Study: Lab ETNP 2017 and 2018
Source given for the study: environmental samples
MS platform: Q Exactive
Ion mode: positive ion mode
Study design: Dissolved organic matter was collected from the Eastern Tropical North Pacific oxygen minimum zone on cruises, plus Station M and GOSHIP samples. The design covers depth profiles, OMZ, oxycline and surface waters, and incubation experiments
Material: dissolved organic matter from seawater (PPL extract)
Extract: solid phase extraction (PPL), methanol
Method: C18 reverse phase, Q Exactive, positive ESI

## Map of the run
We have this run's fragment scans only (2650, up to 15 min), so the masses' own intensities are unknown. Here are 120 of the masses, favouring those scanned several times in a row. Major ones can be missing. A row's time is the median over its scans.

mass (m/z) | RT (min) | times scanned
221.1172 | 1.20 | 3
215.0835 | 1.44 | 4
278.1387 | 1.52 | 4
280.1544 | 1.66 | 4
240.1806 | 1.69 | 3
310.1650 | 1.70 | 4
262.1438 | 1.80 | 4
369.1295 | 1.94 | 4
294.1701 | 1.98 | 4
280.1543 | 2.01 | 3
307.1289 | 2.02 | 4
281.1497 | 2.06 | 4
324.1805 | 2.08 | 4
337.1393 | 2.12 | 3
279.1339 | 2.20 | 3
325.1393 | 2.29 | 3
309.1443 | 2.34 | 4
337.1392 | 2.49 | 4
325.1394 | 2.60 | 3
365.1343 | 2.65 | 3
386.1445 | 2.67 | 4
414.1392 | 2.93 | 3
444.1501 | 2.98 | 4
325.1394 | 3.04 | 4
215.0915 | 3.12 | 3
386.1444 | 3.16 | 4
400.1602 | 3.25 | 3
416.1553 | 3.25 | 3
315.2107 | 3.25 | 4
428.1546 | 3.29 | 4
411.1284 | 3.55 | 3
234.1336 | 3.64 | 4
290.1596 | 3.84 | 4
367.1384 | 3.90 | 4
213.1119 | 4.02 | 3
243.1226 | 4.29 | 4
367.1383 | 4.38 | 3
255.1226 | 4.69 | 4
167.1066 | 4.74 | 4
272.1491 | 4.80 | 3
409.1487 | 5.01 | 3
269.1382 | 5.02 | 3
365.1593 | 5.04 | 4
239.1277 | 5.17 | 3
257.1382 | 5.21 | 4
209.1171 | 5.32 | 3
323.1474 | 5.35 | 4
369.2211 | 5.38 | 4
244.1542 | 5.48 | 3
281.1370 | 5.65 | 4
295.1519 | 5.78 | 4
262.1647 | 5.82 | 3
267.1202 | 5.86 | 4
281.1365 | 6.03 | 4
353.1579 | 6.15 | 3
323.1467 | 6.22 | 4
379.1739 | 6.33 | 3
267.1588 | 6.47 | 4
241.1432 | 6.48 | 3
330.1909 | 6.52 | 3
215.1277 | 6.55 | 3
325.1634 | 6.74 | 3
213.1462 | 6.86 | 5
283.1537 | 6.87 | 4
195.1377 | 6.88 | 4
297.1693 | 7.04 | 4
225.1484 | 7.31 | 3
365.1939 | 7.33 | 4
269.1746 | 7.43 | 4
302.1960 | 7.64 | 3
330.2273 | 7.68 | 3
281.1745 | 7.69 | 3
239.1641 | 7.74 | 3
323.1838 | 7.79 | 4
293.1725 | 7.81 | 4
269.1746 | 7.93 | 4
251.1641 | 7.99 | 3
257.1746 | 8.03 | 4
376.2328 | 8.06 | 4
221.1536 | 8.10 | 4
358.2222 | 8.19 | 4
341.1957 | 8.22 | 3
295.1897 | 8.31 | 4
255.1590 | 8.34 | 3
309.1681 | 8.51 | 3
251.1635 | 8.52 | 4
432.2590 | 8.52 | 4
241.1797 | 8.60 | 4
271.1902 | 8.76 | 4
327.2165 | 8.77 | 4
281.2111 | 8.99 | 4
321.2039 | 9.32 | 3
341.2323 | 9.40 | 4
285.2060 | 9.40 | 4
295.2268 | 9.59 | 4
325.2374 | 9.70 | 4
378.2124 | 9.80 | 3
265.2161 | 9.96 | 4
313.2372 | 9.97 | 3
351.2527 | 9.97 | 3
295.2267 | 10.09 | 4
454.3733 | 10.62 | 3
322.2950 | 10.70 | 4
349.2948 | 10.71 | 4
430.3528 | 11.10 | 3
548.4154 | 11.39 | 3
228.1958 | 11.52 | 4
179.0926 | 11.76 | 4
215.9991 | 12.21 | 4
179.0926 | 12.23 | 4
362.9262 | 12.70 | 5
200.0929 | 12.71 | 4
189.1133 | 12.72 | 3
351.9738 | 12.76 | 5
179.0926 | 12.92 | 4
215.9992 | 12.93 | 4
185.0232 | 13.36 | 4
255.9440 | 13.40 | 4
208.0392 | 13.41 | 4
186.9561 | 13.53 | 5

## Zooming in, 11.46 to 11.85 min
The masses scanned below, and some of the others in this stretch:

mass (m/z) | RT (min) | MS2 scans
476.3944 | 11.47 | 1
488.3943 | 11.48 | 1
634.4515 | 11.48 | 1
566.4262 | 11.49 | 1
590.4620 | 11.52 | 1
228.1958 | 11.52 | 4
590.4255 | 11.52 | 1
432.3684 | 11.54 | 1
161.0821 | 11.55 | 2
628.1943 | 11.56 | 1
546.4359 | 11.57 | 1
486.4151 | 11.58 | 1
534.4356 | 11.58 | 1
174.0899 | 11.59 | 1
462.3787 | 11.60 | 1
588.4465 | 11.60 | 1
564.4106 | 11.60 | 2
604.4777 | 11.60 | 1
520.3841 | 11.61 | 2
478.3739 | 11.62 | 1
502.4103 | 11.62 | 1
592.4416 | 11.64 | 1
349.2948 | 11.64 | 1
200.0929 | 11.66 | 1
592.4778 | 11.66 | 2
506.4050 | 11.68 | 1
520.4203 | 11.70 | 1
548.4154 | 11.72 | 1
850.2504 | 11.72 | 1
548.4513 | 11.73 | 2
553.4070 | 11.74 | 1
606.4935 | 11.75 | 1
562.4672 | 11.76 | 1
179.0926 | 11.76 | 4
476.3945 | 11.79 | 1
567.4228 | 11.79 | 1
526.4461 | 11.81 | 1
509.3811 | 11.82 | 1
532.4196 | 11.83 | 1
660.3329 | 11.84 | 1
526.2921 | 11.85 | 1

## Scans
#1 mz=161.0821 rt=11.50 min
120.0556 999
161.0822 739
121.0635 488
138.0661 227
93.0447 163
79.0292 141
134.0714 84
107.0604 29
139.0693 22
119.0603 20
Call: The ion is C8H9N4+. Confidence 1.00.
Assigned peaks: 79.0292 C4H3N2+; 93.0447 C5H5N2+; 120.0556 C6H6N3+; 121.0635 C6H7N3+•; 134.0714 C7H8N3+; 161.0822 C8H9N4+ precursor

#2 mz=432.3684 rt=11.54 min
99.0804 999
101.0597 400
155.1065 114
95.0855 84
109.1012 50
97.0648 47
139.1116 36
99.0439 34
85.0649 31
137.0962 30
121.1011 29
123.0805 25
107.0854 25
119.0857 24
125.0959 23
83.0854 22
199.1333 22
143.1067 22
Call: Tentative composition C24H50NO5+. This ion alone may not settle the call. Confidence 0.79.
Assigned peaks: 95.0855 C7H11+; 97.0648 C6H9O+; 99.0804 C6H11O+; 101.0597 C5H9O2+; 109.1012 C8H13+; 155.1065 C9H15O2+

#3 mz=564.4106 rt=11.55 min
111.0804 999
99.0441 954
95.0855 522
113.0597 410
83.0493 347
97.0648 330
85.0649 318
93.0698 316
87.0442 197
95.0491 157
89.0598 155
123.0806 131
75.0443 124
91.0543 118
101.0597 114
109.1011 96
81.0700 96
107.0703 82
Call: Tentative composition C29H58NO9+. This ion alone may not settle the call. Confidence 0.86.
Assigned peaks: 75.0443 C3H7O2+; 81.0700 C6H9+; 83.0493 C5H7O+; 85.0649 C5H9O+; 87.0442 C4H7O2+; 89.0598 C4H9O2+; 91.0543 C7H7+; 93.0698 C7H9+; 95.0491 C6H7O+; 95.0855 C7H11+; 97.0648 C6H9O+; 99.0441 C5H7O2+; 101.0597 C5H9O2+; 107.0703 C4H11O3+; 109.1011 C8H13+; 111.0804 C7H11O+; 113.0597 C6H9O2+

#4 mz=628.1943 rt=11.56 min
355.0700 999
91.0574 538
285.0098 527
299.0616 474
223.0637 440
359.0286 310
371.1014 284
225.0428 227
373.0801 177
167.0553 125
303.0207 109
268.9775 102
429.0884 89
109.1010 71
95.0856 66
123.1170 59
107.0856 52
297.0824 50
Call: Likely siloxane background ion. Confidence 0.95.

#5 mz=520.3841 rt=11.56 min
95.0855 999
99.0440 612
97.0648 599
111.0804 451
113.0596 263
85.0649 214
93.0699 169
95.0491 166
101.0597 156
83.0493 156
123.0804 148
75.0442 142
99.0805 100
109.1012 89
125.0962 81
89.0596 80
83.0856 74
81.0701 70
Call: The ion is C27H54NO8+. This ion alone may not settle the call. Confidence 0.93.
Assigned peaks: 75.0442 C3H7O2+; 81.0701 C6H9+; 83.0493 C5H7O+; 83.0856 C6H11+; 85.0649 C5H9O+; 93.0699 C7H9+; 95.0491 C6H7O+; 95.0855 C7H11+; 97.0648 C6H9O+; 99.0440 C5H7O2+; 99.0805 C6H11O+; 101.0597 C5H9O2+; 109.1012 C8H13+; 111.0804 C7H11O+; 113.0596 C6H9O2+; 125.0962 C8H13O+

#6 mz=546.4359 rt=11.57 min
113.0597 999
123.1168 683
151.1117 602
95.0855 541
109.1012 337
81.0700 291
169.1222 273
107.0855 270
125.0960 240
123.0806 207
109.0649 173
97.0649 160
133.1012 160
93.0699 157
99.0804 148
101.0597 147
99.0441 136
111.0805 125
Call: Tentative composition C30H60NO7+. This ion alone may not settle the call. Confidence 0.90.
Assigned peaks: 81.0700 C6H9+; 93.0699 C7H9+; 95.0855 C7H11+; 97.0649 C6H9O+; 99.0441 C5H7O2+; 99.0804 C6H11O+; 101.0597 C5H9O2+; 107.0855 C8H11+; 109.0649 C7H9O+; 109.1012 C8H13+; 111.0805 C7H11O+; 113.0597 C6H9O2+; 125.0960 C8H13O+; 151.1117 C10H15O+; 169.1222 C10H17O2+

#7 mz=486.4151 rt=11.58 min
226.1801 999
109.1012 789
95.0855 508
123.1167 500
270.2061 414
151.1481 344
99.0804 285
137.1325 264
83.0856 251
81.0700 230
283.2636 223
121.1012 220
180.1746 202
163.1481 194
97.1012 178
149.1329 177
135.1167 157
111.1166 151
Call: The ion is C28H56NO5+. Confidence 0.99.
Assigned peaks: 81.0700 C6H9+; 83.0856 C6H11+; 95.0855 C7H11+; 97.1012 C7H13+; 99.0804 C6H11O+; 109.1012 C8H13+; 111.1166 C8H15+; 135.1167 C10H15+; 137.1325 C10H17+; 149.1329 C11H17+; 151.1481 C11H19+; 163.1481 C12H19+; 180.1746 C12H22N+; 226.1801 C13H24NO2+; 270.2061 C15H28NO3+; 283.2636 C18H35O2+

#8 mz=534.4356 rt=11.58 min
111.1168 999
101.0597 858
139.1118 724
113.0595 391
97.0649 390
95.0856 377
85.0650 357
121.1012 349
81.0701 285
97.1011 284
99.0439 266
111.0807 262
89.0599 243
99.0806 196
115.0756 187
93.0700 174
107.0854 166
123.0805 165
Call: Tentative composition C29H60NO7+. This ion alone may not settle the call. Confidence 0.71.
Assigned peaks: 81.0701 C6H9+; 85.0650 C5H9O+; 93.0700 C7H9+; 95.0856 C7H11+; 97.0649 C6H9O+; 97.1011 C7H13+; 99.0439 C5H7O2+; 99.0806 C6H11O+; 101.0597 C5H9O2+; 107.0854 C8H11+; 111.0807 C7H11O+; 111.1168 C8H15+; 113.0595 C6H9O2+; 115.0756 C6H11O2+; 139.1118 C9H15O+

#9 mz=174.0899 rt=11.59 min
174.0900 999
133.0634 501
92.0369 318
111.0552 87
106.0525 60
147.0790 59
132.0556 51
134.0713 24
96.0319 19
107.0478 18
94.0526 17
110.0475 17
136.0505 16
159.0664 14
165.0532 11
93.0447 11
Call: Mass differences fit HCN to 147.0790. Low-mass fragments fit 132.0556 C7H6N3+.

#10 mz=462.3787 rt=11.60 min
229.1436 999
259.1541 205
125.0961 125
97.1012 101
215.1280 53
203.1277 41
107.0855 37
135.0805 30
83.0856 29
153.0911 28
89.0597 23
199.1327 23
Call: C25H52NO6+; most likely C25H48O6 as [M+NH4]+. No structure assigned. Confidence 0.96. Likely class: Fatty Acyls.
Assigned peaks: 97.1012 C7H13+; 125.0961 C8H13O+; 203.1277 C10H19O4+; 215.1280 C11H19O4+; 229.1436 C12H21O4+

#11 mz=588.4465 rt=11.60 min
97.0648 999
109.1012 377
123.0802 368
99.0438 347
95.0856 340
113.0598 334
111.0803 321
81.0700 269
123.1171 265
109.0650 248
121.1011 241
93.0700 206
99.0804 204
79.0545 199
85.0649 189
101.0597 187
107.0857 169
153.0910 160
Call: Tentative composition C32H62NO8+. This ion alone may not settle the call. Confidence 0.74.
Assigned peaks: 79.0545 C6H7+; 81.0700 C6H9+; 85.0649 C5H9O+; 93.0700 C7H9+; 95.0856 C7H11+; 97.0648 C6H9O+; 99.0438 C5H7O2+; 99.0804 C6H11O+; 101.0597 C5H9O2+; 107.0857 C8H11+; 109.0650 C7H9O+; 109.1012 C8H13+; 111.0803 C7H11O+; 113.0598 C6H9O2+; 153.0910 C9H13O2+

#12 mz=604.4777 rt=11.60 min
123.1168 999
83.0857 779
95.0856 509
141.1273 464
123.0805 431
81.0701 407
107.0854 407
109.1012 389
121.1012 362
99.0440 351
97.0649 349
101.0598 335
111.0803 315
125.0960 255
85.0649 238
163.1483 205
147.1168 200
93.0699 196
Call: Tentative composition C33H66NO8+. Confidence 0.57.
Candidates for C33H62O8 [M+NH4]+, with the chance of each: PM-toxin B, CCCCCC(O)CC(=O)CCCCCC(O)CC(=O)CCCCCC(O)CC(=O)CCCCCC(O)CC(C)O 0.38; not listed 0.62
Assigned peaks: 81.0701 C6H9+; 83.0857 C6H11+; 85.0649 C5H9O+; 93.0699 C7H9+; 95.0856 C7H11+; 97.0649 C6H9O+; 99.0440 C5H7O2+; 101.0598 C5H9O2+; 107.0854 C8H11+; 109.1012 C8H13+; 111.0803 C7H11O+; 125.0960 C8H13O+; 141.1273 C9H17O+; 147.1168 C11H15+; 163.1483 C12H19+

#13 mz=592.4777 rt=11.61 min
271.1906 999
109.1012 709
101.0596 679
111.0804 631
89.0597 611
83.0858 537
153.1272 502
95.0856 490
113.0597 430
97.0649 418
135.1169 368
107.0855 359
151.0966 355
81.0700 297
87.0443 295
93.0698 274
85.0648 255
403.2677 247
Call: C32H66NO8+; most likely C32H62O8 as [M+NH4]+. No structure assigned. Confidence 0.87.
Assigned peaks: 81.0700 C6H9+; 83.0858 C6H11+; 85.0648 C5H9O+; 87.0443 C4H7O2+; 93.0698 C7H9+; 95.0856 C7H11+; 97.0649 C6H9O+; 101.0596 C5H9O2+; 107.0855 C8H11+; 109.1012 C8H13+; 111.0804 C7H11O+; 113.0597 C6H9O2+; 135.1169 C10H15+; 151.0966 C6H15O4+; 153.1272 C10H17O+; 271.1906 C15H27O4+

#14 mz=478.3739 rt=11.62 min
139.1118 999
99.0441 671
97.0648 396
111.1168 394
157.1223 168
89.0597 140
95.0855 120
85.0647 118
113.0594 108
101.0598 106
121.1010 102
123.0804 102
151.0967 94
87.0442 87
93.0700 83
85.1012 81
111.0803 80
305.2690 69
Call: Tentative composition C25H52NO7+. Confidence 0.65.
Assigned peaks: 85.0647 C5H9O+; 85.1012 C6H13+; 87.0442 C4H7O2+; 93.0700 C7H9+; 95.0855 C7H11+; 97.0648 C6H9O+; 99.0441 C5H7O2+; 101.0598 C5H9O2+; 111.0803 C7H11O+; 111.1168 C8H15+; 113.0594 C6H9O2+; 139.1118 C9H15O+; 151.0967 C6H15O4+; 157.1223 C9H17O2+; 305.2690 C17H37O4+

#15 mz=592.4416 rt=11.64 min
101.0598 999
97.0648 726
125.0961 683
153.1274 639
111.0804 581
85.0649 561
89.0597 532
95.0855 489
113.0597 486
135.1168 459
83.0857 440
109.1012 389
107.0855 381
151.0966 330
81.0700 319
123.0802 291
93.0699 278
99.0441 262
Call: Tentative formulas, best first: C31H62NO9+, score 0.84. The first would be C31H58O9 as [M+NH4]+. Under C31H62NO9+: fragment formulas: 153.1274 C10H17O+, 151.0966 C6H15O4+, 135.1168 C10H15+, 125.0961 C8H13O+, 113.0597 C6H9O2+, 111.0804 C7H11O+, 109.1012 C8H13+, 107.0855 C8H11+, 101.0598 C5H9O2+, 99.0441 C5H7O2+, 97.0648 C6H9O+, 95.0855 C7H11+, 93.0699 C7H9+, 85.0649 C5H9O+, 83.0857 C6H11+, 81.0700 C6H9+.

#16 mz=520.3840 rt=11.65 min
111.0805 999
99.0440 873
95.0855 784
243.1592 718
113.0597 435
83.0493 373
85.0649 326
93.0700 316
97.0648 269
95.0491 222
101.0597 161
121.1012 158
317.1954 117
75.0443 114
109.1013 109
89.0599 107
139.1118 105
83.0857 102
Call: Tentative composition C27H54NO8+. This ion alone may not settle the call. Confidence 0.89.
Assigned peaks: 75.0443 C3H7O2+; 83.0493 C5H7O+; 83.0857 C6H11+; 85.0649 C5H9O+; 93.0700 C7H9+; 95.0491 C6H7O+; 95.0855 C7H11+; 97.0648 C6H9O+; 99.0440 C5H7O2+; 101.0597 C5H9O2+; 109.1013 C8H13+; 111.0805 C7H11O+; 113.0597 C6H9O2+; 139.1118 C9H15O+; 243.1592 C13H23O4+; 317.1954 C16H29O6+

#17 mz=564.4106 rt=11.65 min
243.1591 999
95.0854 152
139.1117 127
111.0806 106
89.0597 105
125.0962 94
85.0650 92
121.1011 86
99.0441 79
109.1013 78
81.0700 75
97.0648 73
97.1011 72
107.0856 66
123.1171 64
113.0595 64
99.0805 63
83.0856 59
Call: Tentative composition C29H58NO9+. Confidence 0.57.
Assigned peaks: 81.0700 C6H9+; 83.0856 C6H11+; 85.0650 C5H9O+; 89.0597 C4H9O2+; 95.0854 C7H11+; 97.0648 C6H9O+; 97.1011 C7H13+; 99.0441 C5H7O2+; 99.0805 C6H11O+; 107.0856 C8H11+; 109.1013 C8H13+; 111.0806 C7H11O+; 113.0595 C6H9O2+; 125.0962 C8H13O+; 139.1117 C9H15O+; 243.1591 C13H23O4+

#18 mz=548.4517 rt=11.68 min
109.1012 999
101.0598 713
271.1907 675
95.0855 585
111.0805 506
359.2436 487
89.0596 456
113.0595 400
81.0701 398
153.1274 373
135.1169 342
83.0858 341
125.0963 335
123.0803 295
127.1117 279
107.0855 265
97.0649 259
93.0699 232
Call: C30H62NO7+; most likely C30H58O7 as [M+NH4]+. No structure assigned. Confidence 0.85.
Assigned peaks: 81.0701 C6H9+; 83.0858 C6H11+; 93.0699 C7H9+; 95.0855 C7H11+; 97.0649 C6H9O+; 101.0598 C5H9O2+; 107.0855 C8H11+; 109.1012 C8H13+; 111.0805 C7H11O+; 113.0595 C6H9O2+; 125.0963 C8H13O+; 127.1117 C8H15O+; 135.1169 C10H15+; 153.1274 C10H17O+; 271.1907 C15H27O4+

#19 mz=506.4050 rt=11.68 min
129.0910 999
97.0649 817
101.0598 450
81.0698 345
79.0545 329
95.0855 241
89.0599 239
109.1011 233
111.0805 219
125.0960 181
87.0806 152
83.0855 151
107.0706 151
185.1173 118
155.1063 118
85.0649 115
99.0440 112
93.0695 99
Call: Tentative composition C27H56NO7+. Confidence 0.57.
Assigned peaks: 79.0545 C6H7+; 81.0698 C6H9+; 83.0855 C6H11+; 85.0649 C5H9O+; 87.0806 C5H11O+; 93.0695 C7H9+; 95.0855 C7H11+; 97.0649 C6H9O+; 99.0440 C5H7O2+; 101.0598 C5H9O2+; 107.0706 C4H11O3+; 109.1011 C8H13+; 111.0805 C7H11O+; 125.0960 C8H13O+; 129.0910 C7H13O2+; 155.1063 C9H15O2+; 185.1173 C10H17O3+

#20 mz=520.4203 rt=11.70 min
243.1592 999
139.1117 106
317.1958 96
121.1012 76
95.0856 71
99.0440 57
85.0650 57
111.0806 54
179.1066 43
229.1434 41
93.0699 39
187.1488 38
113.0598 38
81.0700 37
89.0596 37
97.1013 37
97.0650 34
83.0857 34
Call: Tentative composition C28H58NO7+. This ion alone may not settle the call. Confidence 0.76.
Assigned peaks: 85.0650 C5H9O+; 95.0856 C7H11+; 99.0440 C5H7O2+; 111.0806 C7H11O+; 139.1117 C9H15O+; 179.1066 C11H15O2+; 229.1434 C12H21O4+; 243.1592 C13H23O4+

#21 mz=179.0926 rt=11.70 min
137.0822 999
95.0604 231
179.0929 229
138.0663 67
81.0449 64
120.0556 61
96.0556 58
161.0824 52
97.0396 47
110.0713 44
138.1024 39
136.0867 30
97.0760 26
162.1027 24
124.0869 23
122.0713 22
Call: The ion is C8H11N4O+. Confidence 0.99.
Assigned peaks: 81.0449 C4H5N2+; 95.0604 C5H7N2+; 96.0556 C4H6N3+; 97.0396 C4H5N2O+; 110.0713 C5H8N3+; 120.0556 C6H6N3+; 137.0822 C6H9N4+; 138.0663 C6H8N3O+; 161.0824 C8H9N4+; 179.0929 C8H11N4O+ precursor

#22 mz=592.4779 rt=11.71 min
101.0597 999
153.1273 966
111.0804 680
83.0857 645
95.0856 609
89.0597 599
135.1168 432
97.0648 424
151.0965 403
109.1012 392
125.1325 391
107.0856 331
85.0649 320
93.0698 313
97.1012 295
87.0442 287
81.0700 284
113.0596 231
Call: C32H66NO8+; most likely C32H62O8 as [M+NH4]+. No structure assigned. Confidence 0.89.
Assigned peaks: 81.0700 C6H9+; 83.0857 C6H11+; 85.0649 C5H9O+; 87.0442 C4H7O2+; 93.0698 C7H9+; 95.0856 C7H11+; 97.0648 C6H9O+; 97.1012 C7H13+; 101.0597 C5H9O2+; 107.0856 C8H11+; 109.1012 C8H13+; 111.0804 C7H11O+; 113.0596 C6H9O2+; 125.1325 C9H17+; 135.1168 C10H15+; 151.0965 C6H15O4+; 153.1273 C10H17O+

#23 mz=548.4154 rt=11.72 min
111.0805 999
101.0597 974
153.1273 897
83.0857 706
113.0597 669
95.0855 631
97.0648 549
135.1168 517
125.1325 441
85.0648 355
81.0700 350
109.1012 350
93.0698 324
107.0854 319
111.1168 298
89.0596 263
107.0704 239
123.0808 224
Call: The ion is C29H58NO8+. This ion alone may not settle the call. Confidence 0.91.
Assigned peaks: 81.0700 C6H9+; 83.0857 C6H11+; 85.0648 C5H9O+; 93.0698 C7H9+; 95.0855 C7H11+; 97.0648 C6H9O+; 101.0597 C5H9O2+; 107.0704 C4H11O3+; 107.0854 C8H11+; 109.1012 C8H13+; 111.0805 C7H11O+; 111.1168 C8H15+; 113.0597 C6H9O2+; 125.1325 C9H17+; 135.1168 C10H15+; 153.1273 C10H17O+

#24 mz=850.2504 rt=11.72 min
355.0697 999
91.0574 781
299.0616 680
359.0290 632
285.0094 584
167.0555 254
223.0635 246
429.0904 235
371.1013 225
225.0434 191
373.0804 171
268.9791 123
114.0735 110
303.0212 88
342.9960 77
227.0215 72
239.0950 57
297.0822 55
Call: Likely siloxane background ion. Confidence 0.95.

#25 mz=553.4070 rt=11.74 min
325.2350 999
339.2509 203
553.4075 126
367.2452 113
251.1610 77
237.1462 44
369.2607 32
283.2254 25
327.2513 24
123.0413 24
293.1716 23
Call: Appears at about the same time as scan 18, and together they fit one molecule, C30H58O7, as [M+NH4]+ there and [M+Na]+ here. That would make the ion C30H58NaO7+.
Assigned peaks: 237.1462 C12H22NaO3+; 251.1610 C13H24NaO3+; 325.2350 C17H34NaO4+; 339.2509 C18H36NaO4+; 367.2452 C19H36NaO5+; 553.4075 C30H58NaO7+ precursor

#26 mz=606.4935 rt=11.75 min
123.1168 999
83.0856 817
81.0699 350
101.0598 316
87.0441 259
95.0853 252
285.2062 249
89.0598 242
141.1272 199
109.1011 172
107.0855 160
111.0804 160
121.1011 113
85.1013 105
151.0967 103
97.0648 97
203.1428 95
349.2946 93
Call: Tentative composition C33H68NO8+. This ion alone may not settle the call. Confidence 0.80.
Assigned peaks: 81.0699 C6H9+; 83.0856 C6H11+; 85.1013 C6H13+; 87.0441 C4H7O2+; 95.0853 C7H11+; 97.0648 C6H9O+; 101.0598 C5H9O2+; 107.0855 C8H11+; 109.1011 C8H13+; 111.0804 C7H11O+; 141.1272 C9H17O+; 151.0967 C6H15O4+; 203.1428 C14H19O+; 285.2062 C16H29O4+; 349.2946 C19H41O5+

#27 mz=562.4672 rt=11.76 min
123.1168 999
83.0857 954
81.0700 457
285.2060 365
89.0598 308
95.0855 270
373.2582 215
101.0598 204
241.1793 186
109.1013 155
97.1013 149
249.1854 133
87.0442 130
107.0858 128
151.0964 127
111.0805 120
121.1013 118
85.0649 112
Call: Tentative composition C31H64NO7+. Confidence 0.54.
Assigned peaks: 81.0700 C6H9+; 83.0857 C6H11+; 85.0649 C5H9O+; 87.0442 C4H7O2+; 95.0855 C7H11+; 97.1013 C7H13+; 101.0598 C5H9O2+; 107.0858 C8H11+; 109.1013 C8H13+; 111.0805 C7H11O+; 151.0964 C6H15O4+; 241.1793 C14H25O3+; 249.1854 C16H25O2+; 285.2060 C16H29O4+

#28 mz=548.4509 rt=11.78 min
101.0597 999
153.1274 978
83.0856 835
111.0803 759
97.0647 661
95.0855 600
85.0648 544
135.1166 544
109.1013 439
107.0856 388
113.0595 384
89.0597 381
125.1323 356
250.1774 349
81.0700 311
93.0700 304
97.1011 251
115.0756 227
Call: C30H62NO7+; most likely C30H58O7 as [M+NH4]+. No structure assigned. Confidence 0.87.
Assigned peaks: 81.0700 C6H9+; 83.0856 C6H11+; 85.0648 C5H9O+; 93.0700 C7H9+; 95.0855 C7H11+; 97.0647 C6H9O+; 97.1011 C7H13+; 101.0597 C5H9O2+; 107.0856 C8H11+; 109.1013 C8H13+; 111.0803 C7H11O+; 113.0595 C6H9O2+; 115.0756 C6H11O2+; 125.1323 C9H17+; 135.1166 C10H15+; 153.1274 C10H17O+

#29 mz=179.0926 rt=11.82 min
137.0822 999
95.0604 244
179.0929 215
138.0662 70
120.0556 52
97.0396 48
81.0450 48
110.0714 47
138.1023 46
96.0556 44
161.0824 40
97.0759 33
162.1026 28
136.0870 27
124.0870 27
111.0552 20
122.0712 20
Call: The ion is C8H11N4O+. Confidence 0.96.
Assigned peaks: 81.0450 C4H5N2+; 95.0604 C5H7N2+; 96.0556 C4H6N3+; 97.0396 C4H5N2O+; 110.0714 C5H8N3+; 120.0556 C6H6N3+; 137.0822 C6H9N4+; 138.0662 C6H8N3O+; 179.0929 C8H11N4O+ precursor

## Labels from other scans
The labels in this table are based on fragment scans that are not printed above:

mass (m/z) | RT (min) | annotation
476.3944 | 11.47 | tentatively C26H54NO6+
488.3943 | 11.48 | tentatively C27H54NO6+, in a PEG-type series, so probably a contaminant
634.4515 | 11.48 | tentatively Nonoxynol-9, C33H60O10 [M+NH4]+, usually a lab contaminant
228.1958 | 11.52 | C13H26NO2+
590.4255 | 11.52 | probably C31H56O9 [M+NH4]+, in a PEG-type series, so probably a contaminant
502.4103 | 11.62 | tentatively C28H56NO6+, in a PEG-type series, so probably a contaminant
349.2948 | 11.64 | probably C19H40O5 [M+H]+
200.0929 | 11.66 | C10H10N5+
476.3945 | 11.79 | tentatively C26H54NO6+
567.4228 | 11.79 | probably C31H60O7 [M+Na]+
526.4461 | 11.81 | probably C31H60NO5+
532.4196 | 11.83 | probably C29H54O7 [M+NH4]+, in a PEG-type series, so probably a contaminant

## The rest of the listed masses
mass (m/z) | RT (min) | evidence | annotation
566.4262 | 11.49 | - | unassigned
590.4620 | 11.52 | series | probably an ethoxylated polymer, in a series with steps of C2H4O
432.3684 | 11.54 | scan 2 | tentatively C24H50NO5+
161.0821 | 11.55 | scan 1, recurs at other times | C8H9N4+ (perhaps background, or a peak's tail)
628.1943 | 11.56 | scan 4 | probably a siloxane background ion
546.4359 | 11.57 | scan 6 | tentatively C30H60NO7+, in a PEG-type series, so probably a contaminant
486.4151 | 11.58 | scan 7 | C28H56NO5+
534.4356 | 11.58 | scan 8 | tentatively C29H60NO7+
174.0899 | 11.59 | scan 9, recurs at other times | unassigned (perhaps background, or a peak's tail)
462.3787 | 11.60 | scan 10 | probably C25H48O6 [M+NH4]+
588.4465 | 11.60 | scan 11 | tentatively C32H62NO8+
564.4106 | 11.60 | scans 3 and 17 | tentatively C29H58NO9+, in a PEG-type series, so probably a contaminant
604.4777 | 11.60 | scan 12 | tentatively C33H66NO8+
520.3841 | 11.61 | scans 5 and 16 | probably C27H54NO8+, in a PEG-type series, so probably a contaminant
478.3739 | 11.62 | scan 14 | tentatively C25H52NO7+
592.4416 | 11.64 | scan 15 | unassigned
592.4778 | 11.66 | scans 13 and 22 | probably C32H62O8 [M+NH4]+
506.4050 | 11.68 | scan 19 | tentatively C27H56NO7+
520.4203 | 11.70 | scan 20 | tentatively C28H58NO7+
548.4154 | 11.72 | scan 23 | probably C29H58NO8+
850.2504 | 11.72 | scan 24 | probably a siloxane background ion
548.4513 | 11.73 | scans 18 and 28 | probably C30H58O7 [M+NH4]+
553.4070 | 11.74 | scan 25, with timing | probably [M+Na]+ of the molecule that gives 548.4513 (C30H58O7)
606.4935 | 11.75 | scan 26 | tentatively C33H68NO8+
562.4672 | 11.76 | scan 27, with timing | probably [M+NH4]+ of the molecule that gives 567.4228 (C31H60O7)
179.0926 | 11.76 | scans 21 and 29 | C8H11N4O+
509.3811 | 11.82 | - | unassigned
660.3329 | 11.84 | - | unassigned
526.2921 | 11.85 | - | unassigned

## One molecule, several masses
- At 11.73 min, 2 masses probably come from one molecule, C30H58O7: 548.4513 [M+NH4]+ and 553.4070 [M+Na]+.
- At 11.79 min, 2 masses probably come from one molecule, C31H60O7: 567.4228 [M+Na]+ and 562.4672 [M+NH4]+.